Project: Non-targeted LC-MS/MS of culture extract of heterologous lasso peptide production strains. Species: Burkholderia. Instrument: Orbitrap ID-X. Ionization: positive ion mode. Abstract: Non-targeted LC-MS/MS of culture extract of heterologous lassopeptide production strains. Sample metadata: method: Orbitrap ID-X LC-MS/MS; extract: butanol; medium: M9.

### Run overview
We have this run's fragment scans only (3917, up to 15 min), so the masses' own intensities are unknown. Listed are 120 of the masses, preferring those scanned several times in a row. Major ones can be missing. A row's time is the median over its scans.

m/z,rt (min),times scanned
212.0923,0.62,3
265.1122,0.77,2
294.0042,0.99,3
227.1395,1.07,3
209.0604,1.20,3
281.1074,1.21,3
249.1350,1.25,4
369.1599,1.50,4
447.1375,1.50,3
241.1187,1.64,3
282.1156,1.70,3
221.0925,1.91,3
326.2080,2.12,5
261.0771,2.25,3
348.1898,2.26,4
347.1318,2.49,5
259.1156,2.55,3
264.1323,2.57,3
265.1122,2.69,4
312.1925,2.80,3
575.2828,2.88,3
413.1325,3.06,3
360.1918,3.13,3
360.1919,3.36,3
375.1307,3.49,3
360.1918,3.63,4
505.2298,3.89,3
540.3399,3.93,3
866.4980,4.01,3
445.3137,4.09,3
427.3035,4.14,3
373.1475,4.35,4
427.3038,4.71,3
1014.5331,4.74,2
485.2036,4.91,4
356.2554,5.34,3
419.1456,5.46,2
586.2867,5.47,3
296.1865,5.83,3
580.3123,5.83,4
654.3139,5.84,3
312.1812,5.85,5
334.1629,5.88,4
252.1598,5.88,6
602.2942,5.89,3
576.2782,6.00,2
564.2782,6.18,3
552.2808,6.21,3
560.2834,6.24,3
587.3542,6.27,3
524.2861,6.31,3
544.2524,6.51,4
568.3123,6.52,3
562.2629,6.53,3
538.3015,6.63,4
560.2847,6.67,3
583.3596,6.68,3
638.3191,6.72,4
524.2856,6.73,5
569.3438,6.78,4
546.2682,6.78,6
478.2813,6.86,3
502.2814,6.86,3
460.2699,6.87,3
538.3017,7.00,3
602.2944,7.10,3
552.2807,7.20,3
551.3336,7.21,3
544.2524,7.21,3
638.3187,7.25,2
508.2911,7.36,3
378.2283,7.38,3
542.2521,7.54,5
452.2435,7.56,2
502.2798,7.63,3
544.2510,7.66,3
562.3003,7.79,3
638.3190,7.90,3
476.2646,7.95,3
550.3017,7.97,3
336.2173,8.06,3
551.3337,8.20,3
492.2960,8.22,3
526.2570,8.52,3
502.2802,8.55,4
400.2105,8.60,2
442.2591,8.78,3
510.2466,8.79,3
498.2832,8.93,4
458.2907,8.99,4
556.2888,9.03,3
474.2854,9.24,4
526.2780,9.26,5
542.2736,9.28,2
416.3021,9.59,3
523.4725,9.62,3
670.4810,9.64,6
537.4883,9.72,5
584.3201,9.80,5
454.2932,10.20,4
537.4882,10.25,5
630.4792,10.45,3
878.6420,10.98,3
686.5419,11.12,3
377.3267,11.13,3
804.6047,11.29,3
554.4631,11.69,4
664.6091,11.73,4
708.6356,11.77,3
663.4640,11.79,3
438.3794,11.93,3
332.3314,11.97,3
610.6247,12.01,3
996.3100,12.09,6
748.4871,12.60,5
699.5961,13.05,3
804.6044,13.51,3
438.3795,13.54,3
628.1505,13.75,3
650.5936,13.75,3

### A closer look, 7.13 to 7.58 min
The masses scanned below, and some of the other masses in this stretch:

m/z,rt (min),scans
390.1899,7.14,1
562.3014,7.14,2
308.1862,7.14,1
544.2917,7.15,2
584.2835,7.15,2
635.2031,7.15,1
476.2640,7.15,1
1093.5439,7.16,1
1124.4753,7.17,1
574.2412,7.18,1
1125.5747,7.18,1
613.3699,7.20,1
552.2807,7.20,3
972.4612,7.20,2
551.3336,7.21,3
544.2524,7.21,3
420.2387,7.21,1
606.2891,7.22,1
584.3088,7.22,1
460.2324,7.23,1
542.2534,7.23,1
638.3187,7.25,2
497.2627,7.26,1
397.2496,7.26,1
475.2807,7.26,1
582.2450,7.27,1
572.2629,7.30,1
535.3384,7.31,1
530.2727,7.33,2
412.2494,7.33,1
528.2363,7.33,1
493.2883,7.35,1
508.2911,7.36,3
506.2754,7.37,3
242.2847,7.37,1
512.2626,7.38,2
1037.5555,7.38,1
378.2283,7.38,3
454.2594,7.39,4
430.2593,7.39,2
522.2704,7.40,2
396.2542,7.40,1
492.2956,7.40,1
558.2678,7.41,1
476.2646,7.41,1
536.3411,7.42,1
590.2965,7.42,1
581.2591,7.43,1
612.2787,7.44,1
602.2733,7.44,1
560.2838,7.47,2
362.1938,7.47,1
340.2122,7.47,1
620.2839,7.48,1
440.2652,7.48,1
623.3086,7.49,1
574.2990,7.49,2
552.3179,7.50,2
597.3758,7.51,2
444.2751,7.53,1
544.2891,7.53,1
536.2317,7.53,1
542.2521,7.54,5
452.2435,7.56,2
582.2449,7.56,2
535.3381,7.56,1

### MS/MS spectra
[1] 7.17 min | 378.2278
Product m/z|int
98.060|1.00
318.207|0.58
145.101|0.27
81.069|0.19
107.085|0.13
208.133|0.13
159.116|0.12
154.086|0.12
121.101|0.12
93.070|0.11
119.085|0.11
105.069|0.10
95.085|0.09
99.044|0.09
Likely formula C21H31NO5 ([M+H]+, ion C21H32NO5+). (p = 0.87).
Chance of each structure for C21H31NO5 [M+H]+: CC(=O)OC(C)C=CC(=O)NC1CC(C)C(CC=C(C)C=CC=O)OC1C (in silico) (0.18); something else (0.82)
Annotated peaks: 318.207: C19H28NO3+; 208.133: C12H18NO2+; 159.116: C12H15+; 154.086: C8H12NO2+; 145.101: C11H13+; 121.101: C9H13+; 119.085: C9H11+; 107.085: C8H11+; 105.069: C8H9+; 99.044: C5H7O2+; 98.060: C5H8NO+; 95.085: C7H11+; 93.070: C7H9+; 81.069: C6H9+

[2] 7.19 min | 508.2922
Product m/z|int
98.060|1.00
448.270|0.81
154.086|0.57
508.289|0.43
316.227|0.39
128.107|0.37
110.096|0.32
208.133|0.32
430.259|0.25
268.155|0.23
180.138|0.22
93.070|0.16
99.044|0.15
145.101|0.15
Likely CC(=O)OC(C)C=CC(=O)NC1CC(C)C(CC=C(C)C=CC2OC(C)(O)CC3(CO3)C2O)OC1C or a close isomer (C27H41NO8, [M+H]+). (p = 0.81).
Annotated peaks: 508.289: precursor; 448.270: C25H38NO6+; 430.259: C25H36NO5+; 316.227: C20H30NO2+; 268.155: C14H22NO4+; 208.133: C12H18NO2+; 180.138: C11H18NO+; 154.086: C8H12NO2+; 145.101: C11H13+; 128.107: C7H14NO+; 110.096: C7H12N+; 99.044: C5H7O2+; 98.060: C5H8NO+; 93.070: C7H9+

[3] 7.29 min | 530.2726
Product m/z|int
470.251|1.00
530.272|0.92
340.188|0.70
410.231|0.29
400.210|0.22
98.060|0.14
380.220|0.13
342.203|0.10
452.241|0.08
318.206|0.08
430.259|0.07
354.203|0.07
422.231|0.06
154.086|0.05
Appears at about the same time as scan 2, and the two masses fit one molecule, C27H41NO8, as [M+H]+ there and [M+Na]+ here. Level 2: C27H41NO8 | [M+Na]+ | CC(=O)OC(C)C=CC(=O)NC1CC(C)C(CC=C(C)C=CC2OC(C)(O)CC3(CO3)C2O)OC1C.
Annotated peaks: 530.272: precursor; 470.251: C25H37NNaO6+; 452.241: C25H35NNaO5+; 430.259: C25H36NO5+; 380.220: C22H31NNaO3+; 354.203: C20H29NNaO3+; 342.203: C19H29NNaO3+; 340.188: C19H27NNaO3+; 318.206: C19H28NO3+; 154.086: C8H12NO2+; 98.060: C5H8NO+

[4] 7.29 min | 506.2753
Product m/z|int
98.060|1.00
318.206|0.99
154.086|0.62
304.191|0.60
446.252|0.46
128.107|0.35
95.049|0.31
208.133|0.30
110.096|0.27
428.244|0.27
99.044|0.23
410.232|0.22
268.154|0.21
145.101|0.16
Likely formula C27H39NO8 ([M+H]+, ion C27H40NO8+). (p = 0.86).
Annotated peaks: 446.252: C25H36NO6+; 428.244: C25H34NO5+; 410.232: C25H32NO4+; 318.206: C19H28NO3+; 304.191: C18H26NO3+; 268.154: C14H22NO4+; 208.133: C12H18NO2+; 154.086: C8H12NO2+; 145.101: C11H13+; 128.107: C7H14NO+; 110.096: C7H12N+; 99.044: C5H7O2+; 98.060: C5H8NO+; 95.049: C6H7O+

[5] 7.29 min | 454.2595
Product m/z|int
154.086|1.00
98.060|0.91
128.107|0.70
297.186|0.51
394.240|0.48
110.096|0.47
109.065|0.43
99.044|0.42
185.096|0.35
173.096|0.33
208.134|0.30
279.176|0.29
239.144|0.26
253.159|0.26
Tentatively C=C1CC2(CO2)C(O)C(C=CC(C)=CCC2OC(C)C(NC(=O)C=CC(C)OC(C)=O)CC2C)O1 or a related isomer (C27H39NO7, [M+H-2H2O]+). (p = 0.51).
Chance of each structure for C27H39NO7 [M+H-2H2O]+: C=C1CC2(CO2)C(O)C(C=CC(C)=CCC2OC(C)C(NC(=O)C=CC(C)OC(C)=O)CC2C)O1 (0.32); something else (0.68)
Annotated peaks: 253.159: C18H21O+; 239.144: C17H19O+; 208.134: C12H18NO2+; 185.096: C13H13O+; 173.096: C12H13O+; 154.086: C8H12NO2+; 128.107: C7H14NO+; 110.096: C7H12N+; 109.065: C7H9O+; 99.044: C5H7O2+; 98.060: C5H8NO+

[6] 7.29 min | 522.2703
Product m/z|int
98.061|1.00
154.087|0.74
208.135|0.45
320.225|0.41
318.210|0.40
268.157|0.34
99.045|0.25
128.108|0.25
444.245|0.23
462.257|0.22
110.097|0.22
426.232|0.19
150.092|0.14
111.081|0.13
Ion formula probably C27H40NO9+. This ion alone may not settle the call.

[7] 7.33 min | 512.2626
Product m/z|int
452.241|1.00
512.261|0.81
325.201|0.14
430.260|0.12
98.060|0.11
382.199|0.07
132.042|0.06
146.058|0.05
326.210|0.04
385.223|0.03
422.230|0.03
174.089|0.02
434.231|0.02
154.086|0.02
Likely formula C27H39NO7 ([M+Na]+, ion C27H39NNaO7+). (p = 0.99).
Chance of each structure for C27H39NO7 [M+Na]+: CC(=O)OC(C)C=CC(=O)NC1CC(C)C(CC=C(C)C=CC2OC(C)=CC3(CO3)C2O)OC1C (in silico) (0.07); CC(=O)OC(C)C=CC(=O)NC1CCC(CC=C(C)C=CC2OC3(CC3)CC3(CO3)C2O)OC1C (0.05); something else (0.88)
Annotated peaks: 512.261: precursor; 452.241: C25H35NNaO5+; 430.260: C25H36NO5+; 325.201: C18H29O5+; 146.058: C7H9NNaO+; 132.042: C6H7NNaO+; 98.060: C5H8NO+

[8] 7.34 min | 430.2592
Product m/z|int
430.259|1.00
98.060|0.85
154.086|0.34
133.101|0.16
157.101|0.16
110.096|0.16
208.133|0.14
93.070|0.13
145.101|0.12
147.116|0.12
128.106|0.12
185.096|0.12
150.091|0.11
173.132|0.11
The ion is C25H36NO5+. (p = 1.00).
Annotated peaks: 430.259: precursor; 208.133: C12H18NO2+; 185.096: C13H13O+; 173.132: C13H17+; 157.101: C12H13+; 154.086: C8H12NO2+; 150.091: C9H12NO+; 147.116: C11H15+; 145.101: C11H13+; 133.101: C10H13+; 128.106: C7H14NO+; 110.096: C7H12N+; 98.060: C5H8NO+; 93.070: C7H9+

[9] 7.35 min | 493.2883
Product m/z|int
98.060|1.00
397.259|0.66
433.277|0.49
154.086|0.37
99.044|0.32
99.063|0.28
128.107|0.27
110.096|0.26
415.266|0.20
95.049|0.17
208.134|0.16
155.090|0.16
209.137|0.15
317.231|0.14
Fragments with one fitting formula: 154.086 C8H12NO2+, 128.107 C7H14NO+, 110.096 C7H12N+, 99.044 C5H7O2+, 98.060 C5H8NO+, 95.049 C6H7O+.

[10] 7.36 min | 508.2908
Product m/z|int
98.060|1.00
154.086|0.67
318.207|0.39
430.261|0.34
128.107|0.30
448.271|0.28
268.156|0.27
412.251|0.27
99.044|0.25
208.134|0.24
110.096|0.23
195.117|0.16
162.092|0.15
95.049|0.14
[M+H]+ of C27H41NO8; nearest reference CC(=O)OC(C)C=CC(=O)NC1CC(C)C(CC=C(C)C=CC2OC(C)(O)CC3(CO3)C2O)OC1C, or a close isomer.
Annotated peaks: 448.271: C25H38NO6+; 318.207: C19H28NO3+; 208.134: C12H18NO2+; 195.117: C15H15+; 162.092: C10H12NO+; 154.086: C8H12NO2+; 128.107: C7H14NO+; 110.096: C7H12N+; 99.044: C5H7O2+; 98.060: C5H8NO+; 95.049: C6H7O+

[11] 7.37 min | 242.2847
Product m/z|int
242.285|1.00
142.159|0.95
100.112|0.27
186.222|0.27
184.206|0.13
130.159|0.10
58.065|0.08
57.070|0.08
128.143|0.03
C16H36N, seen as [M]+. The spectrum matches Tetrabutylammonium, CCCC[N+](CCCC)(CCCC)CCCC (MSI level 2). Regioisomers cannot be ruled out by MS2.
Annotated peaks: 242.285: precursor; 186.222: C12H28N+; 184.206: C12H26N+; 142.159: C9H20N+; 130.159: C8H20N+; 128.143: C8H18N+; 100.112: C6H14N+

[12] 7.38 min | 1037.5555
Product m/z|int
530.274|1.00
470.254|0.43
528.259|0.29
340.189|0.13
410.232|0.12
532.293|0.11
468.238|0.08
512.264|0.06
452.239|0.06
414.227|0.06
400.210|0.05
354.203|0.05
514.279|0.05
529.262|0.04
Comes out with scan 2, and together they fit one molecule, C27H41NO8, as [M+H]+ there and [2M+Na]+ here. That would make the ion C54H82N2NaO16+.

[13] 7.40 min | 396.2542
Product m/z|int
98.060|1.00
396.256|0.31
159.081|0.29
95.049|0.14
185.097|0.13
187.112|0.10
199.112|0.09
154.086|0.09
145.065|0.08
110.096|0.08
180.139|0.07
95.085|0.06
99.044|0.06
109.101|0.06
Ion formula probably C25H34NO3+. Possibly formed in the source. (p = 0.82).
Annotated peaks: 396.256: precursor; 199.112: C14H15O+; 187.112: C13H15O+; 185.097: C13H13O+; 180.139: C11H18NO+; 159.081: C11H11O+; 154.086: C8H12NO2+; 145.065: C10H9O+; 110.096: C7H12N+; 109.101: C8H13+; 99.044: C5H7O2+; 98.060: C5H8NO+; 95.085: C7H11+; 95.049: C6H7O+

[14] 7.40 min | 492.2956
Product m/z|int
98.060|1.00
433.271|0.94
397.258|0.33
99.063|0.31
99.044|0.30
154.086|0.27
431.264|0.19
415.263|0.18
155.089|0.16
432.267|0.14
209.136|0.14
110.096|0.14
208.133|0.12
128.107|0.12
Ion formula probably C27H42NO7+. (p = 0.81).
Chance of each structure: CC(=O)OC(C)C=CC(=O)NC1CC(C)C(CC=C(C)C=CC2OCCC3(OC3C)C2O)OC1C as [M+H]+ (0.15); CC(=O)OC(C)C=CC(=O)NC1CC(C)C(CC=C(C)C=CC2OC(C)CC3(CO3)C2O)OC1C as [M+H]+ (0.07); Ajugacumbin A, CC=C(C)C(=O)OCC12C(OC(C)=O)CC(C)C(C)(CCC3=CC(=O)OC3)C1CCCC21CO1 as [M+NH4]+ (0.07); CC(=O)OC(C)C=CC(=O)NC1CCC(CC=C(C)C=CC2OC(C)(C)CC3(CO3)C2O)OC1C as [M+H]+ (0.06); CC(=O)OCC=CC(=O)NC1CC(C)C(CC=C(C)C=CC2OC(C)(C)CC3(CO3)C2O)OC1C as [M+H]+ (0.03); something else (0.62)
Annotated peaks: 397.258: C22H37O6+; 208.133: C12H18NO2+; 154.086: C8H12NO2+; 128.107: C7H14NO+; 110.096: C7H12N+; 99.044: C5H7O2+; 98.060: C5H8NO+

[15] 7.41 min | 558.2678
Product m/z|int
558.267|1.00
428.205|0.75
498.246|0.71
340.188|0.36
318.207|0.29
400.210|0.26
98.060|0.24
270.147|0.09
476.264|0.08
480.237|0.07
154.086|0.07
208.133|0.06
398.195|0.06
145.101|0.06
Tentatively Thailanstatin A, CC(=O)OC(C)C=CC(=O)NC1CC(C)C(CC=C(C)C=CC2OC(CC(=O)O)CC3(CO3)C2O)OC1C or a related isomer (C28H41NO9, [M+Na]+). (p = 0.51).
Chance of each structure for C28H41NO9 [M+Na]+: Thailanstatin A, CC(=O)OC(C)C=CC(=O)NC1CC(C)C(CC=C(C)C=CC2OC(CC(=O)O)CC3(CO3)C2O)OC1C (0.23); CC(=O)OC(C)C=CC(=O)NC1CCC(CC=C(C)C=CC2OC(CC(=O)CO)CC3(CO3)C2O)OC1C (0.05); CC(=O)OC(C)C=CC(=O)NC1CC(C)C(CC=C(C)C=CC2CC3(CO3)CC(O)(CC(=O)O)O2)OC1C (0.04); something else (0.68)
Annotated peaks: 558.267: precursor; 498.246: C26H37NNaO7+; 400.210: C21H31NNaO5+; 340.188: C19H27NNaO3+; 318.207: C19H28NO3+; 270.147: C15H21NNaO2+; 208.133: C12H18NO2+; 154.086: C8H12NO2+; 145.101: C11H13+; 98.060: C5H8NO+

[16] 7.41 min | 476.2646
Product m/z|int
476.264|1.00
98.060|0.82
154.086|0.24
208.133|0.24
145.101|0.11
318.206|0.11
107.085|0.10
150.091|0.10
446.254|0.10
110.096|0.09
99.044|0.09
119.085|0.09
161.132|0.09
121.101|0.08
The ion is C26H38NO7+. (p = 0.94).
Annotated peaks: 476.264: precursor; 446.254: C25H36NO6+; 318.206: C19H28NO3+; 208.133: C12H18NO2+; 161.132: C12H17+; 154.086: C8H12NO2+; 150.091: C9H12NO+; 145.101: C11H13+; 121.101: C9H13+; 119.085: C9H11+; 110.096: C7H12N+; 107.085: C8H11+; 99.044: C5H7O2+; 98.060: C5H8NO+

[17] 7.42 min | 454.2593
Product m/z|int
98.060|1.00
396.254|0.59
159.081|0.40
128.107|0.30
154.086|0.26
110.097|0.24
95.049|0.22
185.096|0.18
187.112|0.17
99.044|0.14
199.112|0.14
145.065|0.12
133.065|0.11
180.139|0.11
The ion is C27H36NO5+. (p = 0.98).
Annotated peaks: 396.254: C25H34NO3+; 199.112: C14H15O+; 187.112: C13H15O+; 185.096: C13H13O+; 180.139: C11H18NO+; 159.081: C11H11O+; 154.086: C8H12NO2+; 145.065: C10H9O+; 133.065: C9H9O+; 128.107: C7H14NO+; 110.097: C7H12N+; 99.044: C5H7O2+; 98.060: C5H8NO+; 95.049: C6H7O+

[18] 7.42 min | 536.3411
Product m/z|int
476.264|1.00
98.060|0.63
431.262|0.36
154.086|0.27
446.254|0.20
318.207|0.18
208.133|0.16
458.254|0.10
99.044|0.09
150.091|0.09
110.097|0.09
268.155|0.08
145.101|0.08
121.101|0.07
Ion formula probably C29H47N2O7+. The selected precursor is its M+1 isotope peak. (p = 0.70)

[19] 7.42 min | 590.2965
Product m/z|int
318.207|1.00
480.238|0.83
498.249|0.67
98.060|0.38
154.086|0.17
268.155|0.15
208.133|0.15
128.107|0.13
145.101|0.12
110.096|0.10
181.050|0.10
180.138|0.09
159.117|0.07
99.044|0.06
The ion is C31H44NO10+. (p = 0.97).
Annotated peaks: 498.249: C28H36NO7+; 480.238: C28H34NO6+; 318.207: C19H28NO3+; 268.155: C14H22NO4+; 208.133: C12H18NO2+; 181.050: C9H9O4+; 180.138: C11H18NO+; 159.117: C12H15+; 154.086: C8H12NO2+; 145.101: C11H13+; 128.107: C7H14NO+; 110.096: C7H12N+; 99.044: C5H7O2+; 98.060: C5H8NO+

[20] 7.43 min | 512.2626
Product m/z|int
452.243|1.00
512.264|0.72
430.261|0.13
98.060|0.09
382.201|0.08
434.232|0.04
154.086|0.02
Likely formula C27H39NO7 ([M+Na]+, ion C27H39NNaO7+). (p = 1.00).
Chance of each structure for C27H39NO7 [M+Na]+: CC(=O)OC(C)C=CC(=O)NC1CC(C)C(CC=C(C)C=CC2OC(C)=CC3(CO3)C2O)OC1C (in silico) (0.07); CC(=O)OC(C)C=CC(=O)NC1CCC(CC=C(C)C=CC2OC3(CC3)CC3(CO3)C2O)OC1C (0.05); something else (0.88)
Annotated peaks: 512.264: precursor; 452.243: C27H34NO5+; 382.201: C23H28NO4+; 98.060: C5H8NO+

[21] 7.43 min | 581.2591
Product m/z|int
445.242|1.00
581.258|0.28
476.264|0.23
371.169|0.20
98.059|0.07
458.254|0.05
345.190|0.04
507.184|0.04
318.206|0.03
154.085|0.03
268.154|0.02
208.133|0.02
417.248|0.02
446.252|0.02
Likely formula C28H38N4O8 ([M+Na]+, ion C28H38N4NaO8+). This ion alone may not settle the call. (p = 0.80).
Annotated peaks: 581.258: precursor; 507.184: C24H28N4NaO7+; 476.264: C26H38NO7+; 458.254: C26H36NO6+; 445.242: C21H34N4NaO5+; 98.059: C5H8NO+

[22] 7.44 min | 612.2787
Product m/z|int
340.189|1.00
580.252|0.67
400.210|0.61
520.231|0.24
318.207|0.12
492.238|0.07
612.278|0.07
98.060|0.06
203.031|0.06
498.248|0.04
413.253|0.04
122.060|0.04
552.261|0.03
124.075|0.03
Ion formula probably C31H43NNaO10+. (p = 0.69).
Annotated peaks: 612.278: precursor; 580.252: C30H39NNaO9+; 492.238: C29H34NO6+; 340.189: C19H27NNaO3+; 318.207: C19H28NO3+; 203.031: C9H8NaO4+; 98.060: C5H8NO+

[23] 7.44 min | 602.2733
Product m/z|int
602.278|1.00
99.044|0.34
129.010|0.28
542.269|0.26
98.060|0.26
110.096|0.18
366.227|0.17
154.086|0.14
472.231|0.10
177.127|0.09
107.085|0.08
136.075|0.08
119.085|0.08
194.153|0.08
Fragments with one fitting formula: 119.085 C9H11+, 110.096 C7H12N+, 107.085 C8H11+.

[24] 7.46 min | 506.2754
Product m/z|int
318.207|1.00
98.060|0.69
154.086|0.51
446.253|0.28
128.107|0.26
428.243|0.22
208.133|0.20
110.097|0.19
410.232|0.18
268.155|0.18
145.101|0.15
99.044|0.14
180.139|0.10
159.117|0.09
Likely formula C27H39NO8 ([M+H]+, ion C27H40NO8+). (p = 0.85).
Annotated peaks: 446.253: C25H36NO6+; 428.243: C25H34NO5+; 410.232: C25H32NO4+; 318.207: C19H28NO3+; 268.155: C14H22NO4+; 208.133: C12H18NO2+; 180.139: C11H18NO+; 159.117: C12H15+; 154.086: C8H12NO2+; 145.101: C11H13+; 128.107: C7H14NO+; 110.097: C7H12N+; 99.044: C5H7O2+; 98.060: C5H8NO+

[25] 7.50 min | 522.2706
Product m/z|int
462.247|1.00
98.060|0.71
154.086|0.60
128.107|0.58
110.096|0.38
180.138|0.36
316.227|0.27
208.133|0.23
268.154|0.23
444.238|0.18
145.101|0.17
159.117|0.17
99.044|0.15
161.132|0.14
Likely formula C27H39NO9 ([M+H]+, ion C27H40NO9+). (p = 0.85).
Annotated peaks: 462.247: C25H36NO7+; 444.238: C25H34NO6+; 316.227: C20H30NO2+; 268.154: C14H22NO4+; 208.133: C12H18NO2+; 180.138: C11H18NO+; 161.132: C12H17+; 159.117: C12H15+; 154.086: C8H12NO2+; 145.101: C11H13+; 128.107: C7H14NO+; 110.096: C7H12N+; 99.044: C5H7O2+; 98.060: C5H8NO+

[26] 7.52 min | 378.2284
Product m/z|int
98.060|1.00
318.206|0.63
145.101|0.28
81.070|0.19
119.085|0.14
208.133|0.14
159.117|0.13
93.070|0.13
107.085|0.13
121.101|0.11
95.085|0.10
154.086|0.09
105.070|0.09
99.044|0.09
The ion is C21H32NO5+. (p = 0.99).
Annotated peaks: 318.206: C19H28NO3+; 208.133: C12H18NO2+; 159.117: C12H15+; 154.086: C8H12NO2+; 145.101: C11H13+; 121.101: C9H13+; 119.085: C9H11+; 107.085: C8H11+; 105.070: C8H9+; 99.044: C5H7O2+; 98.060: C5H8NO+; 95.085: C7H11+; 93.070: C7H9+; 81.070: C6H9+

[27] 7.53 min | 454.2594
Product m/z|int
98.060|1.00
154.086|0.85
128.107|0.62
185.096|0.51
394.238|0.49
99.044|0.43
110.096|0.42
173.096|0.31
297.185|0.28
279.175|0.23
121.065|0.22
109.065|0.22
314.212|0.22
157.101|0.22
The ion is C27H36NO5+. (p = 0.99).
Annotated peaks: 394.238: C25H32NO3+; 314.212: C20H28NO2+; 297.185: C20H25O2+; 279.175: C20H23O+; 185.096: C13H13O+; 173.096: C12H13O+; 157.101: C12H13+; 154.086: C8H12NO2+; 128.107: C7H14NO+; 121.065: C8H9O+; 110.096: C7H12N+; 109.065: C7H9O+; 99.044: C5H7O2+; 98.060: C5H8NO+

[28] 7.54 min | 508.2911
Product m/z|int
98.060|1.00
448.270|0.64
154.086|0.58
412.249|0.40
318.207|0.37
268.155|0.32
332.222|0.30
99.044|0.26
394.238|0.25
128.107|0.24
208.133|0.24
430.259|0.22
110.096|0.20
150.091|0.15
C27H41NO8, [M+H]+: CC(=O)OC(C)C=CC(=O)NC1CC(C)C(CC=C(C)C=CC2OC(C)(O)CC3(CO3)C2O)OC1C or an isomer (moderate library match).
Annotated peaks: 448.270: C25H38NO6+; 430.259: C25H36NO5+; 412.249: C25H34NO4+; 394.238: C25H32NO3+; 318.207: C19H28NO3+; 268.155: C14H22NO4+; 208.133: C12H18NO2+; 154.086: C8H12NO2+; 128.107: C7H14NO+; 110.096: C7H12N+; 99.044: C5H7O2+; 98.060: C5H8NO+

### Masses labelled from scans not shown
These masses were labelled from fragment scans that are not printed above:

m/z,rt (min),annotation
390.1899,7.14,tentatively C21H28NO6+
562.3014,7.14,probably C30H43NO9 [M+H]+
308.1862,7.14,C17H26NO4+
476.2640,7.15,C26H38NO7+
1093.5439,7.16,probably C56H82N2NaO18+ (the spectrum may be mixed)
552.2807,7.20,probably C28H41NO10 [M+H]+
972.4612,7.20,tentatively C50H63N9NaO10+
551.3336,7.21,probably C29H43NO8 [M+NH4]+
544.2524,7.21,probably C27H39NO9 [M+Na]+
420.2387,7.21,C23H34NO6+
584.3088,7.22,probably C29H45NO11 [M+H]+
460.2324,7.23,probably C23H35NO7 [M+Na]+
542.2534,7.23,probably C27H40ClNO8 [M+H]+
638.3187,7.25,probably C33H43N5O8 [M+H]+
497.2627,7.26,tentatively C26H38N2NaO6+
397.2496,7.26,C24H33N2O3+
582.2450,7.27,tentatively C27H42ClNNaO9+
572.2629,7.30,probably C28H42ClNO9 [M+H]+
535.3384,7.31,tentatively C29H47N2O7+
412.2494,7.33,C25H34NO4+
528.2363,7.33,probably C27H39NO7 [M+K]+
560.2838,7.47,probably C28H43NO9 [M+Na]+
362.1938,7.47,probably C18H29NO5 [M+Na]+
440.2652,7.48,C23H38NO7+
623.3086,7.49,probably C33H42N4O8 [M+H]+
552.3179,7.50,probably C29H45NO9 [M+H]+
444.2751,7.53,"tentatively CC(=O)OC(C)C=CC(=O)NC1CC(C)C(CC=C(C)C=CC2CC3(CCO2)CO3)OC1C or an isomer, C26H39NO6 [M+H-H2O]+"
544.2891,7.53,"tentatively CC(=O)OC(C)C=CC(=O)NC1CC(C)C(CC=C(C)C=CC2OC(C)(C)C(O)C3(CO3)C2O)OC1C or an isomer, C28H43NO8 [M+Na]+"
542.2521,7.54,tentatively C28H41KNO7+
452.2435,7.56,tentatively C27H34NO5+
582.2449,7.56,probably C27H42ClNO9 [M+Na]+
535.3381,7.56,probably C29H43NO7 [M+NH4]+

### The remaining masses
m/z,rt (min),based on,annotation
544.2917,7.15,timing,probably [M+H-H2O]+ of the molecule that gives 562.3014 (C30H43NO9)
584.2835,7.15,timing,probably [M+Na]+ of the molecule that gives 562.3014 (C30H43NO9)
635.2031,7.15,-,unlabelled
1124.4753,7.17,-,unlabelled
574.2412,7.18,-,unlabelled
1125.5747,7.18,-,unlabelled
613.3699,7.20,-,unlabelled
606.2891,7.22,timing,probably [M+Na]+ of the molecule that gives 584.3088 (C29H45NO11)
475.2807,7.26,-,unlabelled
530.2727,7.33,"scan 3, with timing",probably [M+Na]+ of the molecule that gives 508.2911 (C27H41NO8)
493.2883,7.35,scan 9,unlabelled
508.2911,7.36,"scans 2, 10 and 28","likely CC(=O)OC(C)C=CC(=O)NC1CC(C)C(CC=C(C)C=CC2OC(C)(O)CC3(CO3)C2O)OC1C or an isomer, C27H41NO8 [M+H]+"
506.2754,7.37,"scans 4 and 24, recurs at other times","probably C27H39NO8 [M+H]+ (perhaps background, or a peak's tail)"
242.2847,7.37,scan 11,"putatively Tetrabutylammonium, C16H36N [M]+, usually a lab contaminant"
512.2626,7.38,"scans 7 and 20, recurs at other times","probably C27H39NO7 [M+Na]+ (perhaps background, or a peak's tail)"
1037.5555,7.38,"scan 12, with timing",probably [2M+Na]+ of the molecule that gives 508.2911 (C27H41NO8)
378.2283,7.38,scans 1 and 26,probably C21H31NO5 [M+H]+
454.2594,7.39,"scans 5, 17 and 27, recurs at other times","tentatively C=C1CC2(CO2)C(O)C(C=CC(C)=CCC2OC(C)C(NC(=O)C=CC(C)OC(C)=O)CC2C)O1 or an isomer, C27H39NO7 [M+H-2H2O]+ (perhaps background, or a peak's tail)"
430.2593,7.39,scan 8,C25H36NO5+
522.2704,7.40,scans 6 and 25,probably C27H39NO9 [M+H]+
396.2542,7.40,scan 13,tentatively C25H34NO3+
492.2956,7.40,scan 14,tentatively C27H42NO7+
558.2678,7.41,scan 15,"tentatively Thailanstatin A or an isomer, C28H41NO9 [M+Na]+"
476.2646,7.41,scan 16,C26H38NO7+
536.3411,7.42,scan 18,perhaps an isotope peak of C29H47N2O7+
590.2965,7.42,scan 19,C31H44NO10+
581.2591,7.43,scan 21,probably C28H38N4O8 [M+Na]+
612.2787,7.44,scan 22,tentatively C31H43NNaO10+
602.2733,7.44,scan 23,unlabelled
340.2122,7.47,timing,probably [M+H]+ of the molecule that gives 362.1938 (C18H29NO5)
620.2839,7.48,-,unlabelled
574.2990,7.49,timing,probably [M+Na]+ of the molecule that gives 552.3179 (C29H45NO9)
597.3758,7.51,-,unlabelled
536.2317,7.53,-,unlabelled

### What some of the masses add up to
- At 7.14 min, 3 masses probably come from one molecule, C30H43NO9: 562.3014 [M+H]+, 584.2835 [M+Na]+ and 544.2917 [M+H-H2O]+.
- At 7.22 min, 2 masses probably come from one molecule, C29H45NO11: 584.3088 [M+H]+ and 606.2891 [M+Na]+.
- At 7.36 min, 3 masses probably come from one molecule, likely CC(=O)OC(C)C=CC(=O)NC1CC(C)C(CC=C(C)C=CC2OC(C)(O)CC3(CO3)C2O)OC1C or an isomer (C27H41NO8): 508.2911 [M+H]+, 530.2727 [M+Na]+ and 1037.5555 [2M+Na]+.
- At 7.47 min, 2 masses probably come from one molecule, C18H29NO5: 362.1938 [M+Na]+ and 340.2122 [M+H]+.
- At 7.50 min, 2 masses probably come from one molecule, C29H45NO9: 552.3179 [M+H]+ and 574.2990 [M+Na]+.